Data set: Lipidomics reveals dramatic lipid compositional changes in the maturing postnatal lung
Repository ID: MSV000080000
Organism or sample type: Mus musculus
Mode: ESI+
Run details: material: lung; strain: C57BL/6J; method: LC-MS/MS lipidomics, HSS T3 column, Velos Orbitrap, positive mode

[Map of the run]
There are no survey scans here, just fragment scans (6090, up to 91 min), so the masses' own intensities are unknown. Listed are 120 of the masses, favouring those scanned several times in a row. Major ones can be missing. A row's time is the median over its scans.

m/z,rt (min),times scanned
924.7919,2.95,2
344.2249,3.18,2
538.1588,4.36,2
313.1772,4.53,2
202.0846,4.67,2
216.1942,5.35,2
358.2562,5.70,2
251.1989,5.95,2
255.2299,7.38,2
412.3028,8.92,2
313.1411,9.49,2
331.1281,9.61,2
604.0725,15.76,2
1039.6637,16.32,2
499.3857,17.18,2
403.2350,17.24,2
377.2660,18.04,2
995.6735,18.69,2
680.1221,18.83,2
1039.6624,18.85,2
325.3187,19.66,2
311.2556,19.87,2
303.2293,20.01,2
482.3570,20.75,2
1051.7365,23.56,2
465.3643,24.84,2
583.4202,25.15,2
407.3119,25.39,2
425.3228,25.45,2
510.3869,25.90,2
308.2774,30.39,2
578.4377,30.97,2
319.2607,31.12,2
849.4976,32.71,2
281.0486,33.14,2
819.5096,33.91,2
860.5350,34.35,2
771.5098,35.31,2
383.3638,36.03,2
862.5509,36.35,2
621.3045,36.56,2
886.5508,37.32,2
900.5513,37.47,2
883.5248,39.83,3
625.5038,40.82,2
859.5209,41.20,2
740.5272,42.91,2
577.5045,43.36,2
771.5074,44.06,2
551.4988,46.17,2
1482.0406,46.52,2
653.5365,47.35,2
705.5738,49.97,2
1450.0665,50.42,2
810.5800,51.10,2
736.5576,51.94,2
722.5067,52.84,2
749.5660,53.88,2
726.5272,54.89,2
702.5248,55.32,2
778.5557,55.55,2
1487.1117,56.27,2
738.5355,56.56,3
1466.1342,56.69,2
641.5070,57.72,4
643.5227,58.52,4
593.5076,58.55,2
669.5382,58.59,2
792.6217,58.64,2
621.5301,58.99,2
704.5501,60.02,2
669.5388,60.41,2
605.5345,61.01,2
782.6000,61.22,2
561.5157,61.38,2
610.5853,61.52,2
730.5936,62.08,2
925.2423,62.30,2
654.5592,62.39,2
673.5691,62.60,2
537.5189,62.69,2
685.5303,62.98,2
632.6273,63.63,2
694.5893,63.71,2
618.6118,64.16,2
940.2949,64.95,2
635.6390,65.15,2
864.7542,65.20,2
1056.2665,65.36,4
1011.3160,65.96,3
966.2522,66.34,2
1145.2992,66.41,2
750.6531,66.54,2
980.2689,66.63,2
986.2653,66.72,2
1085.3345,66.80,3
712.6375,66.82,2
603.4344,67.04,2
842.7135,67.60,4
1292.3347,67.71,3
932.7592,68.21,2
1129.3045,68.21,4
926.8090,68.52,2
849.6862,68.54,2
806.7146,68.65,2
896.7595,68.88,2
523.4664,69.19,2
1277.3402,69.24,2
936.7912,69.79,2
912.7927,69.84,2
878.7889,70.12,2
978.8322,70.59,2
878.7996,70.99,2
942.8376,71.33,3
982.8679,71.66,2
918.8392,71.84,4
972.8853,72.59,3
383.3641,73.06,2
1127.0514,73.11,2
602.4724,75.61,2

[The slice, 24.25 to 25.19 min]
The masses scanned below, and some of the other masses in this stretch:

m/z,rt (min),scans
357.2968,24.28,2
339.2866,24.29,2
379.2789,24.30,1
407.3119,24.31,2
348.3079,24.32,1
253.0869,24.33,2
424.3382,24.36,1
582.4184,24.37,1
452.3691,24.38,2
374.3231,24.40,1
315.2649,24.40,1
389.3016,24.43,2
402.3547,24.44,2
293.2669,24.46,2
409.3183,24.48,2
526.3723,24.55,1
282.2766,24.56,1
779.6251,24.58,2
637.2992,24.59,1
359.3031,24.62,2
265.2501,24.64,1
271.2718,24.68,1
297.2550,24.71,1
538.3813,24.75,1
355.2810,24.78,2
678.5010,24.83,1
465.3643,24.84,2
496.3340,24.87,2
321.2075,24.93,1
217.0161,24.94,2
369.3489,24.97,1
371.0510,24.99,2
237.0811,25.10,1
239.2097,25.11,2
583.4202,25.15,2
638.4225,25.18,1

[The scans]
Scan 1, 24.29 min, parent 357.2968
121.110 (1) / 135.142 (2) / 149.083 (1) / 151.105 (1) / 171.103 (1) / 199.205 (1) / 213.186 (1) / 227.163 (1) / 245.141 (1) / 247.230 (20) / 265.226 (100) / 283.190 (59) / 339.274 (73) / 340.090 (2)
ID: Ion formula C21H41O4+; adduct and structure open. This scan alone may not settle the call. Some main peaks are unassigned, so the spectrum may be mixed.

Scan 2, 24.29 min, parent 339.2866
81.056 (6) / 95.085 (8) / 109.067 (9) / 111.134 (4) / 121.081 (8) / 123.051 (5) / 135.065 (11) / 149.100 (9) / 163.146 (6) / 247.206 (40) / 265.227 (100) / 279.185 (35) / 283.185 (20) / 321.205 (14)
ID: Ion formula C21H39O3+; adduct and structure open. This scan alone may not settle the call. Some main peaks are unassigned, so the spectrum may be mixed.

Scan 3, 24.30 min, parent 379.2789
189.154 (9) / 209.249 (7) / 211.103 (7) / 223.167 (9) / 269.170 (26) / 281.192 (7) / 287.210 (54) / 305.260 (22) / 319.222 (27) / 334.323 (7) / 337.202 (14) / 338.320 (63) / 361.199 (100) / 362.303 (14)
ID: Ion formula C21H40NaO4+; adduct and structure open. This ion alone may not settle the call.

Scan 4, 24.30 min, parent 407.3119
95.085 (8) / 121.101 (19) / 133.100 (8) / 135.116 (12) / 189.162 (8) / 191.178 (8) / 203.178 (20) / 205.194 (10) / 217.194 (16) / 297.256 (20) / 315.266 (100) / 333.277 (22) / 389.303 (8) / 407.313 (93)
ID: Likely formula C25H42O4 ([M+H]+, ion C25H43O4+).
Annotated peaks:
95.085 = C7H11+
121.101 = C9H13+
133.100 = C10H13+
135.116 = C10H15+
189.162 = C14H21+
191.178 = C14H23+
203.178 = C15H23+
205.194 = C15H25+
217.194 = C16H25+
297.256 = C22H33+
315.266 = C22H35O+ (loss of C3H8O3)
333.277 = C22H37O2+ (loss of C3H6O2)
389.303 = C25H41O3+ (loss of H2O)
407.313 = C25H43O4+ (precursor)

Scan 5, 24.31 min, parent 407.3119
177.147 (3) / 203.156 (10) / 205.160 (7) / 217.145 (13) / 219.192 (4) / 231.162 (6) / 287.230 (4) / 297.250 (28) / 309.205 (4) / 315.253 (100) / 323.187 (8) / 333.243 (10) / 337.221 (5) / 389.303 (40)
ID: Ion formula C25H43O4+; adduct and structure open. This scan alone may not settle the call.

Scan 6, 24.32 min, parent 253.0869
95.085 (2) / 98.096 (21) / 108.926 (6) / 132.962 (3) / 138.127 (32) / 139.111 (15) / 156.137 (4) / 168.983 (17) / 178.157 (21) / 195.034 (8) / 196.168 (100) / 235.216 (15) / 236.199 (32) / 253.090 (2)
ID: Low-mass fragments fit 139.111 C9H15O+.

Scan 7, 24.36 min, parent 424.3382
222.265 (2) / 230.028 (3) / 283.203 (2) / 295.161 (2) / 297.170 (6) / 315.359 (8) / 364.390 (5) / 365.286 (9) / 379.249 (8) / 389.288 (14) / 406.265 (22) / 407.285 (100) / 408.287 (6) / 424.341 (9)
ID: Ion formula probably C25H46NO4+. This ion alone may not settle the call. Some main peaks are unassigned, so the spectrum may be mixed.

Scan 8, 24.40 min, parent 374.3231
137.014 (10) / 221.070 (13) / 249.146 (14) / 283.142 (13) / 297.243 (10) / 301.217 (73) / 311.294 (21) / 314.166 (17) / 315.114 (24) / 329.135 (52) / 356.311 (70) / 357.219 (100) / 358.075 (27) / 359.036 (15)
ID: Ion formula probably C21H44NO4+. Some main peaks are unassigned, so the spectrum may be mixed.

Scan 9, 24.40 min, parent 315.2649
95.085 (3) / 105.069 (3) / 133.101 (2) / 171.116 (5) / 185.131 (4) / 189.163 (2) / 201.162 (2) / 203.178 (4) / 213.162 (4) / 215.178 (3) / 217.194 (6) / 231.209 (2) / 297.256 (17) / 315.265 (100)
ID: Ion formula C22H35O+; adduct and structure open.
Annotated peaks:
95.085 = C7H11+
105.069 = C8H9+
133.101 = C10H13+
171.116 = C13H15+
185.131 = C14H17+
189.163 = C14H21+
201.162 = C15H21+
203.178 = C15H23+
213.162 = C16H21+
215.178 = C16H23+
217.194 = C16H25+ (loss of C6H10O)
231.209 = C17H27+ (loss of C5H8O)
297.256 = C22H33+ (loss of H2O)
315.265 = C22H35O+ (precursor)

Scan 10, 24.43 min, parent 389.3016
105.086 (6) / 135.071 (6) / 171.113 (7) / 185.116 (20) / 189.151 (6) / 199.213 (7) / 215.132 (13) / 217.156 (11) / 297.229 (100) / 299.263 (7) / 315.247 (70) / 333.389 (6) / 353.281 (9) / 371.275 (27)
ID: Ion formula C25H41O3+; adduct and structure open. This scan alone may not settle the call. Some main peaks are unassigned, so the spectrum may be mixed.

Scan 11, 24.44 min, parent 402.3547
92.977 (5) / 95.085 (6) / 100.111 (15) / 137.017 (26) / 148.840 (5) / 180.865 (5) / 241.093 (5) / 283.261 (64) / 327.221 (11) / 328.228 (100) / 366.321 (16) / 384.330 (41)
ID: Low-mass fragments fit 100.111 C6H14N+, 95.085 C7H11+.

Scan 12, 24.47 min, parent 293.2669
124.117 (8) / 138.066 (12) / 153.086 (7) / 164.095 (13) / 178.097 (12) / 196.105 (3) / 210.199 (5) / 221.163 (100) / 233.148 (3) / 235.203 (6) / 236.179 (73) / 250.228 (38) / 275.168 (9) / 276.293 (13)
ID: Ion formula C17H33N4+; adduct and structure open. This scan alone may not settle the call. Some main peaks are unassigned, so the spectrum may be mixed.

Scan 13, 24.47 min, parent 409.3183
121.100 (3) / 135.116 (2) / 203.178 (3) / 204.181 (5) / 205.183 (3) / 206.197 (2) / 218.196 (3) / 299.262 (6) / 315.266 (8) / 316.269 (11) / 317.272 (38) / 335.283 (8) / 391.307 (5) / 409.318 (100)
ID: Low-mass fragments fit 135.116 C10H15+, 121.100 C9H13+.

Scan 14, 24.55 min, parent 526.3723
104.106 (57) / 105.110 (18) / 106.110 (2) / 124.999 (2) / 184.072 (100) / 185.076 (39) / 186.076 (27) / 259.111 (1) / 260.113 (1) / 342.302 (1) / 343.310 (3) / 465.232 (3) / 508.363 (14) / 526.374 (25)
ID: Ion formula probably C26H55NO7P+. What was isolated is the M+2 isotope of that ion.

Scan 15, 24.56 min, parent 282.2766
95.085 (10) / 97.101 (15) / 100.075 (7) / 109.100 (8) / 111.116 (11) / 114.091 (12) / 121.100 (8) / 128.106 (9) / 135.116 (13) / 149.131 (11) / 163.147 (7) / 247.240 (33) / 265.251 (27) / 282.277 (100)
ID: A weak lead: FA 18:1 amide, C18H35NO, [M+H]+.
Annotated peaks:
95.085 = C7H11+
97.101 = C7H13+
100.075 = C5H10NO+
109.100 = C8H13+
111.116 = C8H15+
114.091 = C6H12NO+
121.100 = C9H13+
128.106 = C7H14NO+
135.116 = C10H15+
149.131 = C11H17+
247.240 = C18H31+ (loss of H2O + NH3)
265.251 = C18H33O+ (loss of NH3)
282.277 = C18H36NO+ (precursor)

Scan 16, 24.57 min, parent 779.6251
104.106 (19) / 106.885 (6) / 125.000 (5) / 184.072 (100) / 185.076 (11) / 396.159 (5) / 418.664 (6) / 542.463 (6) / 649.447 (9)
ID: A weak lead: PC 34:0, C42H84NO8P, [M+NH4]+.
Annotated peaks:
104.106 = C5H14NO+
125.000 = C2H6O4P+
184.072 = C5H15NO4P+

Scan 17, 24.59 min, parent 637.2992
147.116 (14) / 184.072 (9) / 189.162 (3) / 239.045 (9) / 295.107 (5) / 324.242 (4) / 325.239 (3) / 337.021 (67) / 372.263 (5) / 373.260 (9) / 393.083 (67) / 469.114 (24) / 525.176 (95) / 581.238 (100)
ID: Ion formula probably C33H51O8P2+.
Annotated peaks:
147.116 = C11H15+
239.045 = C11H12O4P+
295.107 = C15H20O4P+
337.021 = C11H15O8P2+
373.260 = C17H43O4P2+
393.083 = C15H23O8P2+
469.114 = C21H27O8P2+
525.176 = C25H35O8P2+
581.238 = C29H43O8P2+ (loss of C4H8)
Candidates for C33H50O8P2 [M+H]+, with the chance of each:
0.28 CC(C)(C)c1ccc(OP2(=O)OCC3(CO2)COP(=O)(Oc2ccc(C(C)(C)C)cc2C(C)(C)C)OC3)c(C(C)(C)C)c1
0.72 something else

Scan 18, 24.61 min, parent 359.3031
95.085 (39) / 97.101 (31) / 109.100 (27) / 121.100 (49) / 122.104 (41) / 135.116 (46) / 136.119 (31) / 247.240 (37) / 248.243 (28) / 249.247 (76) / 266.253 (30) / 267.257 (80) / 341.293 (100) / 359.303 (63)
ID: Neutral losses: H2O to 341.293. Low-mass fragments fit 135.116 C10H15+, 121.100 C9H13+, 109.100 C8H13+, 97.101 C7H13+, 95.085 C7H11+.

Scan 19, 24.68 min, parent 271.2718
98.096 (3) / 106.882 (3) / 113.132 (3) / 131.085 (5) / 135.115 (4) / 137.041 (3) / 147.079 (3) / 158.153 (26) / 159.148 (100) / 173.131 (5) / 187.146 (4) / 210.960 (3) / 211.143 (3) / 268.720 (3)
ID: Tentative formulas, best first: C16H35N2O+, score 0.71. The first would be C16H34N2O as [M+H]+. Under C16H35N2O+: assigned product ions: 159.148 C8H19N2O+, 158.153 C9H20NO+.

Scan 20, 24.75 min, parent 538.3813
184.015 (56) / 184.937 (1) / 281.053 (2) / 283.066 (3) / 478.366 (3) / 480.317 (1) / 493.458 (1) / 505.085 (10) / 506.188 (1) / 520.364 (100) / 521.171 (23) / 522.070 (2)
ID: Ion formula probably C27H57NO7P+. This scan alone may not settle the call.

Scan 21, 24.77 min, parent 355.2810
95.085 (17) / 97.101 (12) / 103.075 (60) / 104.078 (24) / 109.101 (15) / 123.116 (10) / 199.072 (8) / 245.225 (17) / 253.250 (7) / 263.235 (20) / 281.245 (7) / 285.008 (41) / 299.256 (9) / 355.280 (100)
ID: Low-mass fragments fit 123.116 C9H15+, 109.101 C8H13+, 103.075 C5H11O2+, 97.101 C7H13+, 95.085 C7H11+.

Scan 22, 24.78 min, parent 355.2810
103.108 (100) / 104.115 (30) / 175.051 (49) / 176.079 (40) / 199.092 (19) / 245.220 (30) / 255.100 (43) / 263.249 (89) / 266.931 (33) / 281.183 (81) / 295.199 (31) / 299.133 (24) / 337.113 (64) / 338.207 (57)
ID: Ion formula C21H39O4+; adduct and structure open. This scan alone may not settle the call. Some main peaks are unassigned, so the spectrum may be mixed.

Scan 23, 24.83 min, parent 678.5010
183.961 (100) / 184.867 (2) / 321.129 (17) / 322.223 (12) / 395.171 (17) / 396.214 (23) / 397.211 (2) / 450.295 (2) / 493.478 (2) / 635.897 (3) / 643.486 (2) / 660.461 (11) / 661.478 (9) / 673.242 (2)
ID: Ion formula probably C36H73NO8P+. This scan alone may not settle the call. Some main peaks are unassigned, so the spectrum may be mixed.

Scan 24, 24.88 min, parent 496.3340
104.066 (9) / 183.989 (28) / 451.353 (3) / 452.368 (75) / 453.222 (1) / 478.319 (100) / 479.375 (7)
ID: Ion formula C24H51NO7P+; adduct and structure open. This scan alone may not settle the call.

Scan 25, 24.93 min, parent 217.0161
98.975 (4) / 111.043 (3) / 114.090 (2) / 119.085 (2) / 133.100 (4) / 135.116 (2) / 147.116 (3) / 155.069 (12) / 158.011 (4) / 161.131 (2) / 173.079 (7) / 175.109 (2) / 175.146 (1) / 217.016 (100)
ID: Low-mass fragments fit 111.043 C6H7O2+.

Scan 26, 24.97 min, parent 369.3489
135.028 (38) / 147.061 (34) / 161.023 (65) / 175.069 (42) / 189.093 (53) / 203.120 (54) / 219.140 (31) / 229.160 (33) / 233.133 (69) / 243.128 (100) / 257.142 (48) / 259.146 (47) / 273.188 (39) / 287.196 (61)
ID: Ion formula C27H45+; adduct and structure open. This scan alone may not settle the call. Some main peaks are unassigned, so the spectrum may be mixed.

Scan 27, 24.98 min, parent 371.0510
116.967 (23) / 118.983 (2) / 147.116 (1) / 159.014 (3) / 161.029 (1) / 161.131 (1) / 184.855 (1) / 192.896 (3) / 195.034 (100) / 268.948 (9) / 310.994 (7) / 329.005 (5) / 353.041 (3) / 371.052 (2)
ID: Likely metal adduct ion.

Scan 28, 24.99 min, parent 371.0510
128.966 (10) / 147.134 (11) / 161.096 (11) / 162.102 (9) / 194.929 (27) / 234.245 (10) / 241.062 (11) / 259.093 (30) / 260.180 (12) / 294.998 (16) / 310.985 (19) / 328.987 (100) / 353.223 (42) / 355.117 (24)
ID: Likely metal adduct ion. This scan alone may not settle the call.

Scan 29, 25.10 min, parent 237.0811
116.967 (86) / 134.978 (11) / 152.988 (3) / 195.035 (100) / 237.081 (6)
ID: Likely inorganic or metal-containing ion.

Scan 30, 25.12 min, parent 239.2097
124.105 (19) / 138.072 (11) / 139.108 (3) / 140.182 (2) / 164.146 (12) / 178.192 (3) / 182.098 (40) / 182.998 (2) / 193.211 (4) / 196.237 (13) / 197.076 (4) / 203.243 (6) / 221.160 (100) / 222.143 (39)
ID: Ion formula C14H27N2O+; adduct and structure open. This scan alone may not settle the call. Some main peaks are unassigned, so the spectrum may be mixed.

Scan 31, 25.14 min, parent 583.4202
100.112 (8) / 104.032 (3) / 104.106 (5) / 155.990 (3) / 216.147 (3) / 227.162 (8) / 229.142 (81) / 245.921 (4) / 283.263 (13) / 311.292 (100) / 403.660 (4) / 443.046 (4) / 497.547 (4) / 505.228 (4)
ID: Low-mass fragments fit 104.106 C5H14NO+, 100.112 C6H14N+.

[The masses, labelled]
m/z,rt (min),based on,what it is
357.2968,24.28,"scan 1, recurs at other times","probably C21H41O4+ (the spectrum may be mixed) (perhaps background, or a peak's tail)"
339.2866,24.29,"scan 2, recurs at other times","probably C21H39O3+ (the spectrum may be mixed) (perhaps background, or a peak's tail)"
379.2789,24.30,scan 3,probably C21H40NaO4+
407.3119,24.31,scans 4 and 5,probably C25H42O4 [M+H]+
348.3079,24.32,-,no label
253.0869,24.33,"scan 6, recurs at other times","no label (perhaps background, or a peak's tail)"
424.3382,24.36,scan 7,tentatively C25H46NO4+ (the spectrum may be mixed)
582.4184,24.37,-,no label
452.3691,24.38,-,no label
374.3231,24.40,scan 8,tentatively C21H44NO4+ (the spectrum may be mixed)
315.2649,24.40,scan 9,C22H35O+
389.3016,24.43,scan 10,probably C25H41O3+ (the spectrum may be mixed)
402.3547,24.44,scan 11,no label
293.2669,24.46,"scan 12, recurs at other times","probably C17H33N4+ (the spectrum may be mixed) (perhaps background, or a peak's tail)"
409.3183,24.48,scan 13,no label
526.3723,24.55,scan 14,perhaps an isotope peak of C26H55NO7P+
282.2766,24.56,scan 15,"tentatively FA 18:1 amide, C18H35NO [M+H]+, usually a lab contaminant"
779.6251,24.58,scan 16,"tentatively PC 34:0, C42H84NO8P [M+NH4]+"
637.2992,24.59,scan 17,tentatively C33H51O8P2+
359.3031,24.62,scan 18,no label
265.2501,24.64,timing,"probably [M+H-NH3]+ of the molecule that gives 282.2766 (tentatively FA 18:1 amide), usually a lab contaminant"
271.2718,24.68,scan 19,no label
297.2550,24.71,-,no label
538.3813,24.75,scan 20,tentatively C27H57NO7P+
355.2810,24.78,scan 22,probably C21H39O4+ (the spectrum may be mixed)
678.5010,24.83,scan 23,tentatively C36H73NO8P+ (the spectrum may be mixed)
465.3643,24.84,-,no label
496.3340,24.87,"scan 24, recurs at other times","probably C24H51NO7P+ (perhaps background, or a peak's tail)"
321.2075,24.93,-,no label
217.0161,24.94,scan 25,no label
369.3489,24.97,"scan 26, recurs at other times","probably C27H45+ (the spectrum may be mixed) (perhaps background, or a peak's tail)"
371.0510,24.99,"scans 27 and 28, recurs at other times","probably a metal adduct ion (perhaps background, or a peak's tail)"
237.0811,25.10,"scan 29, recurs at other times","probably an inorganic or metal-containing ion (perhaps background, or a peak's tail)"
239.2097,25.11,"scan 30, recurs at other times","probably C14H27N2O+ (the spectrum may be mixed) (perhaps background, or a peak's tail)"
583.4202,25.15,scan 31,no label
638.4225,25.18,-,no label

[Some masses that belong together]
- At 24.56 min, 2 masses probably come from one molecule, tentatively FA 18:1 amide (C18H35NO), usually a lab contaminant: 282.2766 [M+H]+ and 265.2501 [M+H-NH3]+.